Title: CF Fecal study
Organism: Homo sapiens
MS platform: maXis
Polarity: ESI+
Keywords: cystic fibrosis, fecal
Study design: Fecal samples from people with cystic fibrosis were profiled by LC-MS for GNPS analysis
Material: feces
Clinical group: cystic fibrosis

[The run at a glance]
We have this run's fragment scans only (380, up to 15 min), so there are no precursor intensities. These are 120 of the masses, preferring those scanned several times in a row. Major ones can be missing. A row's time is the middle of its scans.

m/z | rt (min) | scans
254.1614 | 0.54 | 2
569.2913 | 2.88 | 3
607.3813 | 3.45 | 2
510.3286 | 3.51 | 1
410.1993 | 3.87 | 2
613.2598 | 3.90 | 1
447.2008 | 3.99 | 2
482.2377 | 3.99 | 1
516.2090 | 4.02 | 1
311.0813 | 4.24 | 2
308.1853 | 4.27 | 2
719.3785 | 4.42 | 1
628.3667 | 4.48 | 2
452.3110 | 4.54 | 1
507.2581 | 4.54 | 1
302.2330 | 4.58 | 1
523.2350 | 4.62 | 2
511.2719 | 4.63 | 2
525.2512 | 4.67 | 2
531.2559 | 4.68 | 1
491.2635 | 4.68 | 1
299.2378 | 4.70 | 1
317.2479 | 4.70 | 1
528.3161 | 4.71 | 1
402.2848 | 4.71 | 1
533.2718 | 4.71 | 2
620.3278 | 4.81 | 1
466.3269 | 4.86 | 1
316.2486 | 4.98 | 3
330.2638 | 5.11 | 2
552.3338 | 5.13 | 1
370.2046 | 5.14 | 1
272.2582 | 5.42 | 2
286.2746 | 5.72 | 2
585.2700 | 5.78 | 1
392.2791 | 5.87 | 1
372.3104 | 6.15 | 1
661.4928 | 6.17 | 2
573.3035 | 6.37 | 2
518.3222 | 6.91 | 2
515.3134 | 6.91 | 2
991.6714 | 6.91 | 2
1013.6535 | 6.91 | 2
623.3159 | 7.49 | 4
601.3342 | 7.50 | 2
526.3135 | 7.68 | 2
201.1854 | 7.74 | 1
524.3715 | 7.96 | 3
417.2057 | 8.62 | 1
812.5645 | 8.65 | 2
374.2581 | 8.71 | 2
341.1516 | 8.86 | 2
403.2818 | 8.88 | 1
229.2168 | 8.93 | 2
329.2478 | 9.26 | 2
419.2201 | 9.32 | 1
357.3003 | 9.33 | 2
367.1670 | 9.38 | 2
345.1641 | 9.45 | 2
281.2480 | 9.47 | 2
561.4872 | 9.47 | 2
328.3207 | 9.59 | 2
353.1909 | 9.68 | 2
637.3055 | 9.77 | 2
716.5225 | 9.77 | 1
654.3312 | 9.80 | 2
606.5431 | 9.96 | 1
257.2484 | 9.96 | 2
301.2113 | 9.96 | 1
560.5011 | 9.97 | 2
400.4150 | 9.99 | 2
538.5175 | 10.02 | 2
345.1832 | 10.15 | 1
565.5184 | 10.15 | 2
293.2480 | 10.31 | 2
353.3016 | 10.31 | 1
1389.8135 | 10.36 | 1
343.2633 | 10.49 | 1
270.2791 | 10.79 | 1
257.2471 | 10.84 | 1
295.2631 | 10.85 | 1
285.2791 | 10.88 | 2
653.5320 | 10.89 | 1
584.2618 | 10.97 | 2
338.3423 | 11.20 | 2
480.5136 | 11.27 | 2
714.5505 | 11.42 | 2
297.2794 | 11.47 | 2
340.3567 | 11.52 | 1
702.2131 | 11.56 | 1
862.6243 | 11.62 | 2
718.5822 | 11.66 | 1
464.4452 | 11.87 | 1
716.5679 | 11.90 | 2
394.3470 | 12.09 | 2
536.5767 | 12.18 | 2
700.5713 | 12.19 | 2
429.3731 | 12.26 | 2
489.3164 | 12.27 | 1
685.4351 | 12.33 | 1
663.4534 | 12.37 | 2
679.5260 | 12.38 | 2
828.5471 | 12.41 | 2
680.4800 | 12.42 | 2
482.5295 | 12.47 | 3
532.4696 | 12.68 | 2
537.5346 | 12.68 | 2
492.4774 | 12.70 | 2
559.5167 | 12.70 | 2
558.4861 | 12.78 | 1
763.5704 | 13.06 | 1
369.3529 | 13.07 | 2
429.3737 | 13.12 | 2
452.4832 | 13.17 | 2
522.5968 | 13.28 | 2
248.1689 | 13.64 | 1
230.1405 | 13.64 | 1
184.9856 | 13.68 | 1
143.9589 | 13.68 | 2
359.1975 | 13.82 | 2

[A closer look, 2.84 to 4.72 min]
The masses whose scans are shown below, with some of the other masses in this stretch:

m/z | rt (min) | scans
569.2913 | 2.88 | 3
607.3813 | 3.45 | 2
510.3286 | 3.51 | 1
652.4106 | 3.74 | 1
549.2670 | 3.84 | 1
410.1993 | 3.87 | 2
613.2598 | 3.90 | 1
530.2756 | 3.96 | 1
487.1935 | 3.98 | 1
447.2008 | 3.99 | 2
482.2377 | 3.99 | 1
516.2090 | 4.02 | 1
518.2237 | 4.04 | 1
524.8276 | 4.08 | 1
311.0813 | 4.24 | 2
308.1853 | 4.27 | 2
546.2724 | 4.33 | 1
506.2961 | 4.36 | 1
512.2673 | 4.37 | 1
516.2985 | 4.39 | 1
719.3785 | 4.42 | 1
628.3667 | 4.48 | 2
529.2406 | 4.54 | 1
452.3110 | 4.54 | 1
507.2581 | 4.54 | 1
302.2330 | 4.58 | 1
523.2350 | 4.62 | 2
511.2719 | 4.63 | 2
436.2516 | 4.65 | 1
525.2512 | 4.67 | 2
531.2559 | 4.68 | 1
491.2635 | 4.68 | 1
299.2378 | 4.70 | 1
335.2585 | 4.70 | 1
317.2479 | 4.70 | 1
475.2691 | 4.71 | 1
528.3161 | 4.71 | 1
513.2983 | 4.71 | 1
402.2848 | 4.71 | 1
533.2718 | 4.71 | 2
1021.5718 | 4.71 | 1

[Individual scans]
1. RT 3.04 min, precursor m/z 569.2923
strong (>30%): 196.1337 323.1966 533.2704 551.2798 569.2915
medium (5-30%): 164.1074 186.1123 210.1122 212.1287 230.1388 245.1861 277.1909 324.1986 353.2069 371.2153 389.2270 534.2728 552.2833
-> Ranked ion formulas (unconfirmed): C28H45N2O8S+, score 0.08. Losses from the precursor: H2O to 551.2798, 2 H2O to 533.2704, C6H12O6 to 389.2270, C12H20O10 to 245.1861.

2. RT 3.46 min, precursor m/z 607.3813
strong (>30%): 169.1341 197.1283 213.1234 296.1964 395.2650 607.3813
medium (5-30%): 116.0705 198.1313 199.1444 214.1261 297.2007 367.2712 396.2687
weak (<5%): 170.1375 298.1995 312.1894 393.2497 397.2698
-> [M+H]+ of C30H50N6O7; a weak lead is CC(C)C(NC(=O)C1CCCN1)C(=O)NC(C(=O)NC(C(=O)N1CCCC1C(=O)N1CCCC1C(=O)O)C(C)C)C(C)C or something close to it. (p = 0.63).
Peak formulas, by exact mass: 607.3813 C30H51N6O7+ precursor; 395.2650 C20H35N4O4+; 296.1964 C15H26N3O3+; 213.1234 C10H17N2O3+; 199.1444 C10H19N2O2+; 197.1283 C10H17N2O2+; 169.1341 C9H17N2O+; 116.0705 C5H10NO2+

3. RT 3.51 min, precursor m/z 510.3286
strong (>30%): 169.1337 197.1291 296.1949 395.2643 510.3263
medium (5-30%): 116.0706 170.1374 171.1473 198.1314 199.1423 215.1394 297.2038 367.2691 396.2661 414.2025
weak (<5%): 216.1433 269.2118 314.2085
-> Ion C25H44N5O6+, likely [M+H]+ of C25H43N5O6; structure open. (p = 0.98). Class: Polypeptides.
Peak formulas, by exact mass: 510.3263 C25H44N5O6+ precursor; 395.2643 C20H35N4O4+; 367.2691 C19H35N4O3+; 297.2038 C12H29N2O6+; 215.1394 C10H19N2O3+; 197.1291 C10H17N2O2+; 169.1337 C9H17N2O+; 116.0706 C5H10NO2+
Possible structures for C25H43N5O6 [M+H]+ (probability): CC(C)C(NC(=O)C1CCCN1)C(=O)NC(C(=O)NC(C(=O)N1CCCC1C(=O)O)C(C)C)C(C)C (in silico) (0.16); CC(C)C(N)C(=O)NC(C(=O)N1CCCC1C(=O)NC(C(=O)N1CCCC1C(=O)O)C(C)C)C(C)C (0.08); CC(C)C(N)C(=O)NC(C(=O)NC(C(=O)N1CCCC1C(=O)N1CCCC1C(=O)O)C(C)C)C(C)C (0.07); other (0.69)

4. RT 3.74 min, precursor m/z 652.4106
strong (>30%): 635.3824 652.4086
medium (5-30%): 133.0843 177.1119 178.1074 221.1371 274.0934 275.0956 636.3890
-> Composition C28H62NO15+; not identified further. (p = 0.98). Class: Organooxygen compounds.
Peak formulas, by exact mass: 652.4086 C28H62NO15+ precursor; 635.3824 C28H59O15+; 275.0956 C8H19O10+; 274.0934 C11H16NO7+; 221.1371 C10H21O5+; 178.1074 C7H16NO4+; 177.1119 C8H17O4+

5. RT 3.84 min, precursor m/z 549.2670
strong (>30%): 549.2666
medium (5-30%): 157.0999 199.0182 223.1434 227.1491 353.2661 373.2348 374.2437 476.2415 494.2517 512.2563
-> Tentative composition C27H42NaO10+. (p = 0.72).
Peak formulas, by exact mass: 549.2666 C27H42NaO10+ precursor; 373.2348 C21H34NaO4+; 353.2661 C19H38NaO4+

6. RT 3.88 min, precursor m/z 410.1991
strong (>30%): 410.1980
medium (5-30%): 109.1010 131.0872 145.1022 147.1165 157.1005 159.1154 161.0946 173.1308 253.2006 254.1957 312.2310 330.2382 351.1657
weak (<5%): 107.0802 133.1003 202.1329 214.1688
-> Tentative composition C21H32NO5S+. (p = 0.54).
Peak formulas, by exact mass: 410.1980 C21H32NO5S+ precursor; 312.2310 C21H30NO+; 254.1957 C15H28NS+; 253.2006 C16H29S+; 157.1005 C12H13+; 147.1165 C11H15+; 145.1022 C11H13+; 133.1003 C10H13+; 109.1010 C8H13+

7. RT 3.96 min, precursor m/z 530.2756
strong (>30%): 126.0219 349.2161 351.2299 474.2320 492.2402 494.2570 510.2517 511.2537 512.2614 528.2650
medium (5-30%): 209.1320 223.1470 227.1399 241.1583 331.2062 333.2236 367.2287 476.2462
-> Losses from the precursor: 2 H2O to 494.2570, 3 H2O to 476.2462.

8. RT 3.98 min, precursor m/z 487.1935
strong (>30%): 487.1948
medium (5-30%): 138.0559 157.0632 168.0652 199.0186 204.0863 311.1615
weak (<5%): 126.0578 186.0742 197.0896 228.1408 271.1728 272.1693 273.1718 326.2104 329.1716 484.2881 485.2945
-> Composition C24H32NaO9+; not identified further. This ion alone may not settle the call.

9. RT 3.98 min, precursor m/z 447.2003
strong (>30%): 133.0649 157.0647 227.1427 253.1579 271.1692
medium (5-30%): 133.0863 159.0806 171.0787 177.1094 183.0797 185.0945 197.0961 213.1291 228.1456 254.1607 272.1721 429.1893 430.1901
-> Composition C24H31O8+; not identified further. (p = 0.91). Class: Steroids and steroid derivatives.
Peak formulas, by exact mass: 429.1893 C24H29O7+; 271.1692 C18H23O2+; 253.1579 C18H21O+; 227.1427 C16H19O+; 213.1291 C15H17O+; 197.0961 C14H13O+; 183.0797 C13H11O+; 159.0806 C11H11O+; 157.0647 C11H9O+; 133.0863 C6H13O3+; 133.0649 C9H9O+

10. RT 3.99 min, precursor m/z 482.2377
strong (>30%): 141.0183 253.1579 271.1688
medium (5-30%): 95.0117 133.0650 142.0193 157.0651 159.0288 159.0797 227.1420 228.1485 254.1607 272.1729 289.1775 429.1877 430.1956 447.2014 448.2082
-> [M+NH4]+ of C24H32O9: 16-Glucuronide-estriol, CC12CCC3c4ccc(O)cc4CCC3C1CC(OC1OC(C(=O)O)C(O)C(O)C1O)C2O, or an isomer much like it. (p = 0.93). Class: Steroids and steroid derivatives.
Peak formulas, by exact mass: 447.2014 C24H31O8+; 271.1688 C18H23O2+; 253.1579 C18H21O+; 227.1420 C16H19O+; 159.0797 C11H11O+; 159.0288 C6H7O5+; 157.0651 C11H9O+; 141.0183 C6H5O4+; 133.0650 C9H9O+; 95.0117 C5H3O2+
Possible structures for C24H32O9 [M+NH4]+ (probability): 16-Glucuronide-estriol, CC12CCC3c4ccc(O)cc4CCC3C1CC(OC1OC(C(=O)O)C(O)C(O)C1O)C2O (0.27); 16alpha,17alpha-estriol 17-O-(beta-glucuronate), CC12CCC3c4ccc(O)cc4CCC3C1CC(O)C2OC1OC(C(=O)O)C(O)C(O)C1O (0.22); estriol 3-glucuronide, CC12CCC3c4ccc(OC5OC(C(=O)O)C(O)C(O)C5O)cc4CCC3C1CC(O)C2O (0.17); CC12CCC3c4ccc(O)cc4CCC3C1CCC2(O)OC1OC(C(=O)O)C(O)C(O)C1O (0.05); other (0.29)

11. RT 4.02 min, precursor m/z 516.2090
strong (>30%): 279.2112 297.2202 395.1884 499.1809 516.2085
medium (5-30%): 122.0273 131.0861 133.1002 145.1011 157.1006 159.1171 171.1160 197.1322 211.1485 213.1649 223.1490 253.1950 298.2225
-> Tentative composition C24H38NO7S2+. (p = 0.71).
Peak formulas, by exact mass: 516.2085 C24H38NO7S2+ precursor; 499.1809 C24H35O7S2+; 395.1884 C21H31O5S+; 297.2202 C21H29O+; 279.2112 C21H27+; 253.1950 C19H25+; 223.1490 C17H19+; 213.1649 C16H21+; 211.1485 C16H19+; 197.1322 C15H17+; 171.1160 C13H15+; 159.1171 C12H15+; 157.1006 C12H13+; 145.1011 C11H13+; 133.1002 C10H13+; 131.0861 C10H11+; 122.0273 C3H8NO2S+
Possible structures for C24H37NO7S2 [M+H]+ (probability): CC(=O)C1C(SCC(N)C(=O)O)CC2C3CC=C4CC(OS(=O)(=O)O)CCC4(C)C3CCC21C (in silico) (0.15); other (0.85)

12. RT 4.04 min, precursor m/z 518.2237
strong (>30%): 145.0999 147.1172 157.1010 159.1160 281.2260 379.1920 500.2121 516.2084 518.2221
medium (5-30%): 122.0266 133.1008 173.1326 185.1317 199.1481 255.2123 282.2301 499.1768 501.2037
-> Tentative composition C24H40NO7S2+. (p = 0.50).
Peak formulas, by exact mass: 518.2221 C24H40NO7S2+ precursor; 500.2121 C24H38NO6S2+; 379.1920 C21H31O4S+; 281.2260 C21H29+; 255.2123 C19H27+; 199.1481 C15H19+; 185.1317 C14H17+; 173.1326 C13H17+; 159.1160 C12H15+; 157.1010 C12H13+; 147.1172 C11H15+; 133.1008 C10H13+; 122.0266 C3H8NO2S+

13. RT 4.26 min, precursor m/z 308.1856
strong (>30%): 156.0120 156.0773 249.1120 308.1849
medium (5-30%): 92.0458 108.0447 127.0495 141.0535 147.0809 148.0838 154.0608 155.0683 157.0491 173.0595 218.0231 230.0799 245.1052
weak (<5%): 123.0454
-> Tentative composition C17H26NO4+. (p = 0.61).
Peak formulas, by exact mass: 308.1849 C17H26NO4+ precursor; 249.1120 C14H17O4+; 157.0491 C7H9O4+; 147.0809 C10H11O+; 123.0454 C7H7O2+; 108.0447 C6H6NO+

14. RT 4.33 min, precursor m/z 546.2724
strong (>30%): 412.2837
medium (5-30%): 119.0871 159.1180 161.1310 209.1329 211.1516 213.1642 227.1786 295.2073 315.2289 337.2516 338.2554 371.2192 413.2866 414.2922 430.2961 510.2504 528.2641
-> Tentatively CC(CCC(=O)NCC(=O)O)C1CCC2C3C(O)CC4CC(OS(=O)(=O)O)CCC4(C)C3CC(O)C12C (C26H43NO9S, [M+H]+). (p = 0.63). Class: Steroids and steroid derivatives.
Peak formulas, by exact mass: 528.2641 C26H42NO8S+; 510.2504 C26H40NO7S+; 430.2961 C23H44NO4S+; 412.2837 C23H40O6+•; 371.2192 C23H31O4+; 337.2516 C24H33O+; 227.1786 C17H23+; 213.1642 C16H21+; 211.1516 C13H23S+; 209.1329 C16H17+; 159.1180 C12H15+
Possible structures for C26H43NO9S [M+H]+ (probability): CC(CCC(=O)NCC(=O)O)C1CCC2C3C(O)CC4CC(OS(=O)(=O)O)CCC4(C)C3CC(O)C12C (0.63); CC(CCC(=O)NCC(=O)O)C1CCC2C3C(OS(=O)(=O)O)CC4CC(O)CCC4(C)C3CC(O)C12C (0.07); other (0.30)

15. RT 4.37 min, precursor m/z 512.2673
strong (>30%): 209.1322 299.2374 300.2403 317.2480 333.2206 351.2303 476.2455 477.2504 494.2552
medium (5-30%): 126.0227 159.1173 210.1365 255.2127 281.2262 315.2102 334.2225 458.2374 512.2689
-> Composition C26H42NO7S+; not identified further. (p = 0.97). Class: Steroids and steroid derivatives.
Peak formulas, by exact mass: 512.2689 C26H42NO7S+ precursor; 494.2552 C26H40NO6S+; 476.2455 C26H38NO5S+; 458.2374 C26H36NO4S+; 351.2303 C24H31O2+; 333.2206 C24H29O+; 317.2480 C21H33O2+; 315.2102 C24H27+; 299.2374 C21H31O+; 281.2262 C21H29+; 209.1322 C16H17+; 159.1173 C12H15+; 126.0227 C2H8NO3S+

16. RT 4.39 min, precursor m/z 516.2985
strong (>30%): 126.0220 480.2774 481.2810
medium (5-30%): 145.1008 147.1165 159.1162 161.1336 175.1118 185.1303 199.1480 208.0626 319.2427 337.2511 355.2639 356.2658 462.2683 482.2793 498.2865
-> Tentatively taurohyocholic acid, CC(CCC(=O)NCCS(=O)(=O)O)C1CCC2C3C(O)C(O)C4CC(O)CCC4(C)C3CCC12C (C26H45NO7S, [M+H]+). (p = 0.55).
Peak formulas, by exact mass: 498.2865 C26H44NO6S+; 480.2774 C26H42NO5S+; 462.2683 C26H40NO4S+; 355.2639 C24H35O2+; 337.2511 C24H33O+; 319.2427 C24H31+; 208.0626 C7H14NO4S+; 199.1480 C15H19+; 175.1118 C12H15O+; 161.1336 C12H17+; 159.1162 C12H15+; 147.1165 C11H15+; 145.1008 C11H13+; 126.0220 C2H8NO3S+
Possible structures for C26H45NO7S [M+H]+ (probability): taurohyocholic acid, CC(CCC(=O)NCCS(=O)(=O)O)C1CCC2C3C(O)C(O)C4CC(O)CCC4(C)C3CCC12C (0.55); CC(CCC(=O)NCCS(=O)(=O)O)C1CCC2C3CC(O)C4CC(O)CCC4(C)C3CC(O)C12C (0.07); CC(CCC(=O)NCCS(=O)(=O)O)C1CCC2C3(O)CCC4CC(O)CCC4(C)C3CC(O)C12C (0.05); other (0.33)

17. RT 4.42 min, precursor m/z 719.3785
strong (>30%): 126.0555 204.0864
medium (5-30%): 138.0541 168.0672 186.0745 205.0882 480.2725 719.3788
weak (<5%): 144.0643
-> Tentative composition C34H59N2O12S+. (p = 0.50).
Peak formulas, by exact mass: 719.3788 C34H59N2O12S+ precursor; 204.0864 C8H14NO5+; 138.0541 C7H8NO2+; 126.0555 C6H8NO2+

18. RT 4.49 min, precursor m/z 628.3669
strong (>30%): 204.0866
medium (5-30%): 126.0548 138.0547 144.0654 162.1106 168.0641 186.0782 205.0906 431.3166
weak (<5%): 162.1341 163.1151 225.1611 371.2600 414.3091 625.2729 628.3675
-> Ion C32H54NO11+, likely [M+H]+ of C32H53NO11; structure open. (p = 0.93).
Peak formulas, by exact mass: 628.3675 C32H54NO11+ precursor; 431.3166 C27H43O4+; 204.0866 C8H14NO5+; 144.0654 C6H10NO3+; 138.0547 C7H8NO2+; 126.0548 C6H8NO2+

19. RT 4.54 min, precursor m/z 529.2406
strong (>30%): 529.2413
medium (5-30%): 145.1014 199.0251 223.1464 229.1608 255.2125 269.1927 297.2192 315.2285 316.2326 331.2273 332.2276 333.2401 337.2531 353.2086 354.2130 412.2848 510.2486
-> Tentative composition C27H38NaO9+. (p = 0.80).
Peak formulas, by exact mass: 529.2413 C27H38NaO9+ precursor; 353.2086 C21H30NaO3+; 337.2531 C24H33O+; 331.2273 C21H31O3+; 315.2285 C19H32NaO2+; 297.2192 C19H30NaO+; 255.2125 C19H27+; 199.0251 C8H7O6+; 145.1014 C11H13+

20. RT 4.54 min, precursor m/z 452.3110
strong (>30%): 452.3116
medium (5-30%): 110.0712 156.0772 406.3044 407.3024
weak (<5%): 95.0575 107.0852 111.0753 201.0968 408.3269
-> Ion C24H42N3O5+, likely [M+H]+ of C24H41N3O5; structure open. (p = 0.94). Class: Carboxylic acids and derivatives.
Peak formulas, by exact mass: 452.3116 C24H42N3O5+ precursor; 406.3044 C23H40N3O3+; 156.0772 C6H10N3O2+; 110.0712 C5H8N3+; 107.0852 C8H11+
Possible structures for C24H41N3O5 [M+H]+ (probability): O=C(O)CCCCCCCCCCCCCCCCC(=O)NC(Cc1cnc[nH]1)C(=O)O (in silico) (0.12); O=C(CCCCCCCC1OC1CCCCCCCCO)NC(Cc1cnc[nH]1)C(=O)O (in silico) (0.04); other (0.84)

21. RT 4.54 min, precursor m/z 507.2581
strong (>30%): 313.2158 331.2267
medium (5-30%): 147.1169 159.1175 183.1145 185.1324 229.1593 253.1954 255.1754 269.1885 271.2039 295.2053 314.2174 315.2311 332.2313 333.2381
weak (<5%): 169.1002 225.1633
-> Ion C27H39O9+, likely [M+H]+ of C27H38O9; structure open. (p = 0.89).
Peak formulas, by exact mass: 331.2267 C21H31O3+; 315.2311 C21H31O2+; 313.2158 C21H29O2+; 295.2053 C21H27O+; 271.2039 C19H27O+; 269.1885 C19H25O+; 255.1754 C18H23O+; 253.1954 C19H25+; 229.1593 C16H21O+; 225.1633 C17H21+; 185.1324 C14H17+; 169.1002 C13H13+; 159.1175 C12H15+; 147.1169 C11H15+
Possible structures for C27H38O9 [M+H]+ (probability): 11-Hydroxyprogesterone 11-glucuronide, CC(=O)C1CCC2C3CCC4=CC(=O)CCC4(C)C3C(OC3OC(C(=O)O)C(O)C(O)C3O)CC12C (0.47); CC(=O)C1(OC2OC(C(=O)O)C(O)C(O)C2O)CCC2C3CCC4=CC(=O)CCC4(C)C3CCC21C (in silico) (0.03); other (0.50)

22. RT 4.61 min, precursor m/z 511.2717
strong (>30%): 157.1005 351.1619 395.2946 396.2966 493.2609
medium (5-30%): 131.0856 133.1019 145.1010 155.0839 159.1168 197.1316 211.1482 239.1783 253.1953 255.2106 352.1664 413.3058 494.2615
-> The ion is best explained as C27H43O7S+.
Peak formulas, by exact mass: 493.2609 C27H41O6S+; 413.3058 C27H41O3+; 351.1619 C19H27O4S+; 255.2106 C19H27+; 253.1953 C19H25+; 239.1783 C18H23+; 211.1482 C16H19+; 197.1316 C15H17+; 159.1168 C12H15+; 157.1005 C12H13+; 145.1010 C11H13+; 133.1019 C10H13+; 131.0856 C10H11+

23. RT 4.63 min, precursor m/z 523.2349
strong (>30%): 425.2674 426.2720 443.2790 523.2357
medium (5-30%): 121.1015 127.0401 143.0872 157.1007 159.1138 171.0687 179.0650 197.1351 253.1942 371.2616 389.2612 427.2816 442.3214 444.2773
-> Losses from the precursor: SO3 to 443.2790. Small ions: 121.1015 C9H13+.

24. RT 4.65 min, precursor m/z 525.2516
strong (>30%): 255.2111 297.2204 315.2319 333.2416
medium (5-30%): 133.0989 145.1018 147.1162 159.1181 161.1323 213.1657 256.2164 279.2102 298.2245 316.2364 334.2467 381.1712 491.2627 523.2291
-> Small ions: 161.1323 C12H17+, 159.1181 C12H15+, 145.1018 C11H13+.

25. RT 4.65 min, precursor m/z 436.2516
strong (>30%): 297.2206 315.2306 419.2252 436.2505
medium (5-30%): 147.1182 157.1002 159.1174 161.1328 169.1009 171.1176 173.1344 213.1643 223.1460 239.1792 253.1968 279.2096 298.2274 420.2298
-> Tentatively CC(=O)C1C(SCC(N)C(=O)O)CC2C3CC=C4CC(O)CCC4(C)C3CCC21C (C24H37NO4S, [M+H]+). (p = 0.53).
Peak formulas, by exact mass: 436.2505 C24H38NO4S+ precursor; 419.2252 C24H35O4S+; 315.2306 C21H31O2+; 298.2274 C21H30O+•; 297.2206 C21H29O+; 279.2096 C21H27+; 239.1792 C18H23+; 213.1643 C16H21+; 171.1176 C13H15+; 169.1009 C13H13+; 161.1328 C12H17+; 159.1174 C12H15+; 157.1002 C12H13+; 147.1182 C11H15+
Possible structures for C24H37NO4S [M+H]+ (probability): CC(=O)C1C(SCC(N)C(=O)O)CC2C3CC=C4CC(O)CCC4(C)C3CCC21C (0.53); other (0.47)

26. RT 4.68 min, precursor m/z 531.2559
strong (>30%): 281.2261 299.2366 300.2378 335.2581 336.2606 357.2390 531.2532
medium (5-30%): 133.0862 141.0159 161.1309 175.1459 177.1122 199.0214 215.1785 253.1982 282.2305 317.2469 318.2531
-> No annotation.

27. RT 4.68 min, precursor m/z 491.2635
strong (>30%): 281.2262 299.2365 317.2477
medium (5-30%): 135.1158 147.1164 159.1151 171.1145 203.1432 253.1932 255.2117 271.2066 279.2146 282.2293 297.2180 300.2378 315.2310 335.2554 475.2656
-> Losses from the precursor: C6H8O6 to 315.2310. Small ions: 147.1164 C11H15+.

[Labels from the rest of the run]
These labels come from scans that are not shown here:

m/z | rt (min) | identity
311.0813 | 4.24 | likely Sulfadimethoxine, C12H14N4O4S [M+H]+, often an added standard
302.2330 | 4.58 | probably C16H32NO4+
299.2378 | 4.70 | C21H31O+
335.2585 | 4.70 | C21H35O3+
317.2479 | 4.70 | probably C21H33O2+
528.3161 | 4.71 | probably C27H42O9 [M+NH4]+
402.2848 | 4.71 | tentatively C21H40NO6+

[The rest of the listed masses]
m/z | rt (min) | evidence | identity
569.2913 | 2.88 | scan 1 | not assigned
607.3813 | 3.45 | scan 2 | tentatively CC(C)C(NC(=O)C1CCCN1)C(=O)NC(C(=O)NC(C(=O)N1CCCC1C(=O)N1CCCC1C(=O)O)C(C)C)C(C)C or an isomer, C30H50N6O7 [M+H]+
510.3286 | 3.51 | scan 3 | probably C25H43N5O6 [M+H]+
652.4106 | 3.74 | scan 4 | C28H62NO15+
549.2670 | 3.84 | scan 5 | tentatively C27H42NaO10+
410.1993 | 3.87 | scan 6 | tentatively C21H32NO5S+
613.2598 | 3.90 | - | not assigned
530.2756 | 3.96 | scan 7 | not assigned
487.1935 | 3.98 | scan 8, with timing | probably [M+Na]+ of the molecule that gives 482.2377 (16-Glucuronide-estriol or an isomer)
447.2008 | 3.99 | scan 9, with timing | probably [M+H-H2O]+ of the molecule that gives 482.2377 (16-Glucuronide-estriol or an isomer)
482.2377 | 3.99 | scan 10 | 16-Glucuronide-estriol or an isomer, C24H32O9 [M+NH4]+
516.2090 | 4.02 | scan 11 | tentatively C24H38NO7S2+
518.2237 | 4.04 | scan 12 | tentatively C24H40NO7S2+
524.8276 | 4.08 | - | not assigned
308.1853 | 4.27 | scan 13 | tentatively C17H26NO4+
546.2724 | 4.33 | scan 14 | tentatively CC(CCC(=O)NCC(=O)O)C1CCC2C3C(O)CC4CC(OS(=O)(=O)O)CCC4(C)C3CC(O)C12C, C26H43NO9S [M+H]+
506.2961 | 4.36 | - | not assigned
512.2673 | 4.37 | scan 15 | C26H42NO7S+
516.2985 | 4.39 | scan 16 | tentatively taurohyocholic acid, C26H45NO7S [M+H]+
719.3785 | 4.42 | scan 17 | tentatively C34H59N2O12S+
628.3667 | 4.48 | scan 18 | probably C32H53NO11 [M+H]+
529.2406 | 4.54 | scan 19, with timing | probably [M+Na]+ of the molecule that gives 507.2581 (C27H38O9)
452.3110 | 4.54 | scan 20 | probably C24H41N3O5 [M+H]+
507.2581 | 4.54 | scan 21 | probably C27H38O9 [M+H]+
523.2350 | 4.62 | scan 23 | not assigned
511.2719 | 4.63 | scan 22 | C27H43O7S+
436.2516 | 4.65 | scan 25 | tentatively CC(=O)C1C(SCC(N)C(=O)O)CC2C3CC=C4CC(O)CCC4(C)C3CCC21C, C24H37NO4S [M+H]+
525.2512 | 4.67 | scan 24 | not assigned
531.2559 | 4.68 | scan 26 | not assigned
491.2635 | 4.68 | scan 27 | not assigned
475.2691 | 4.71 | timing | probably [M+H-2H2O]+ of the molecule that gives 528.3161 (C27H42O9)
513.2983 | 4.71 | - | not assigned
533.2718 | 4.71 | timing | probably [M+Na]+ of the molecule that gives 528.3161 (C27H42O9)
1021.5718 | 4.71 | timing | probably [2M+H]+ of the molecule that gives 528.3161 (C27H42O9)

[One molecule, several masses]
- At 3.99 min, 3 masses probably come from one molecule, 16-Glucuronide-estriol or an isomer (C24H32O9): 482.2377 [M+NH4]+, 487.1935 [M+Na]+ and 447.2008 [M+H-H2O]+.
- At 4.54 min, 2 masses probably come from one molecule, C27H38O9: 507.2581 [M+H]+ and 529.2406 [M+Na]+.
- At 4.71 min, 4 masses probably come from one molecule, C27H42O9: 528.3161 [M+NH4]+, 533.2718 [M+Na]+, 475.2691 [M+H-2H2O]+ and 1021.5718 [2M+H]+.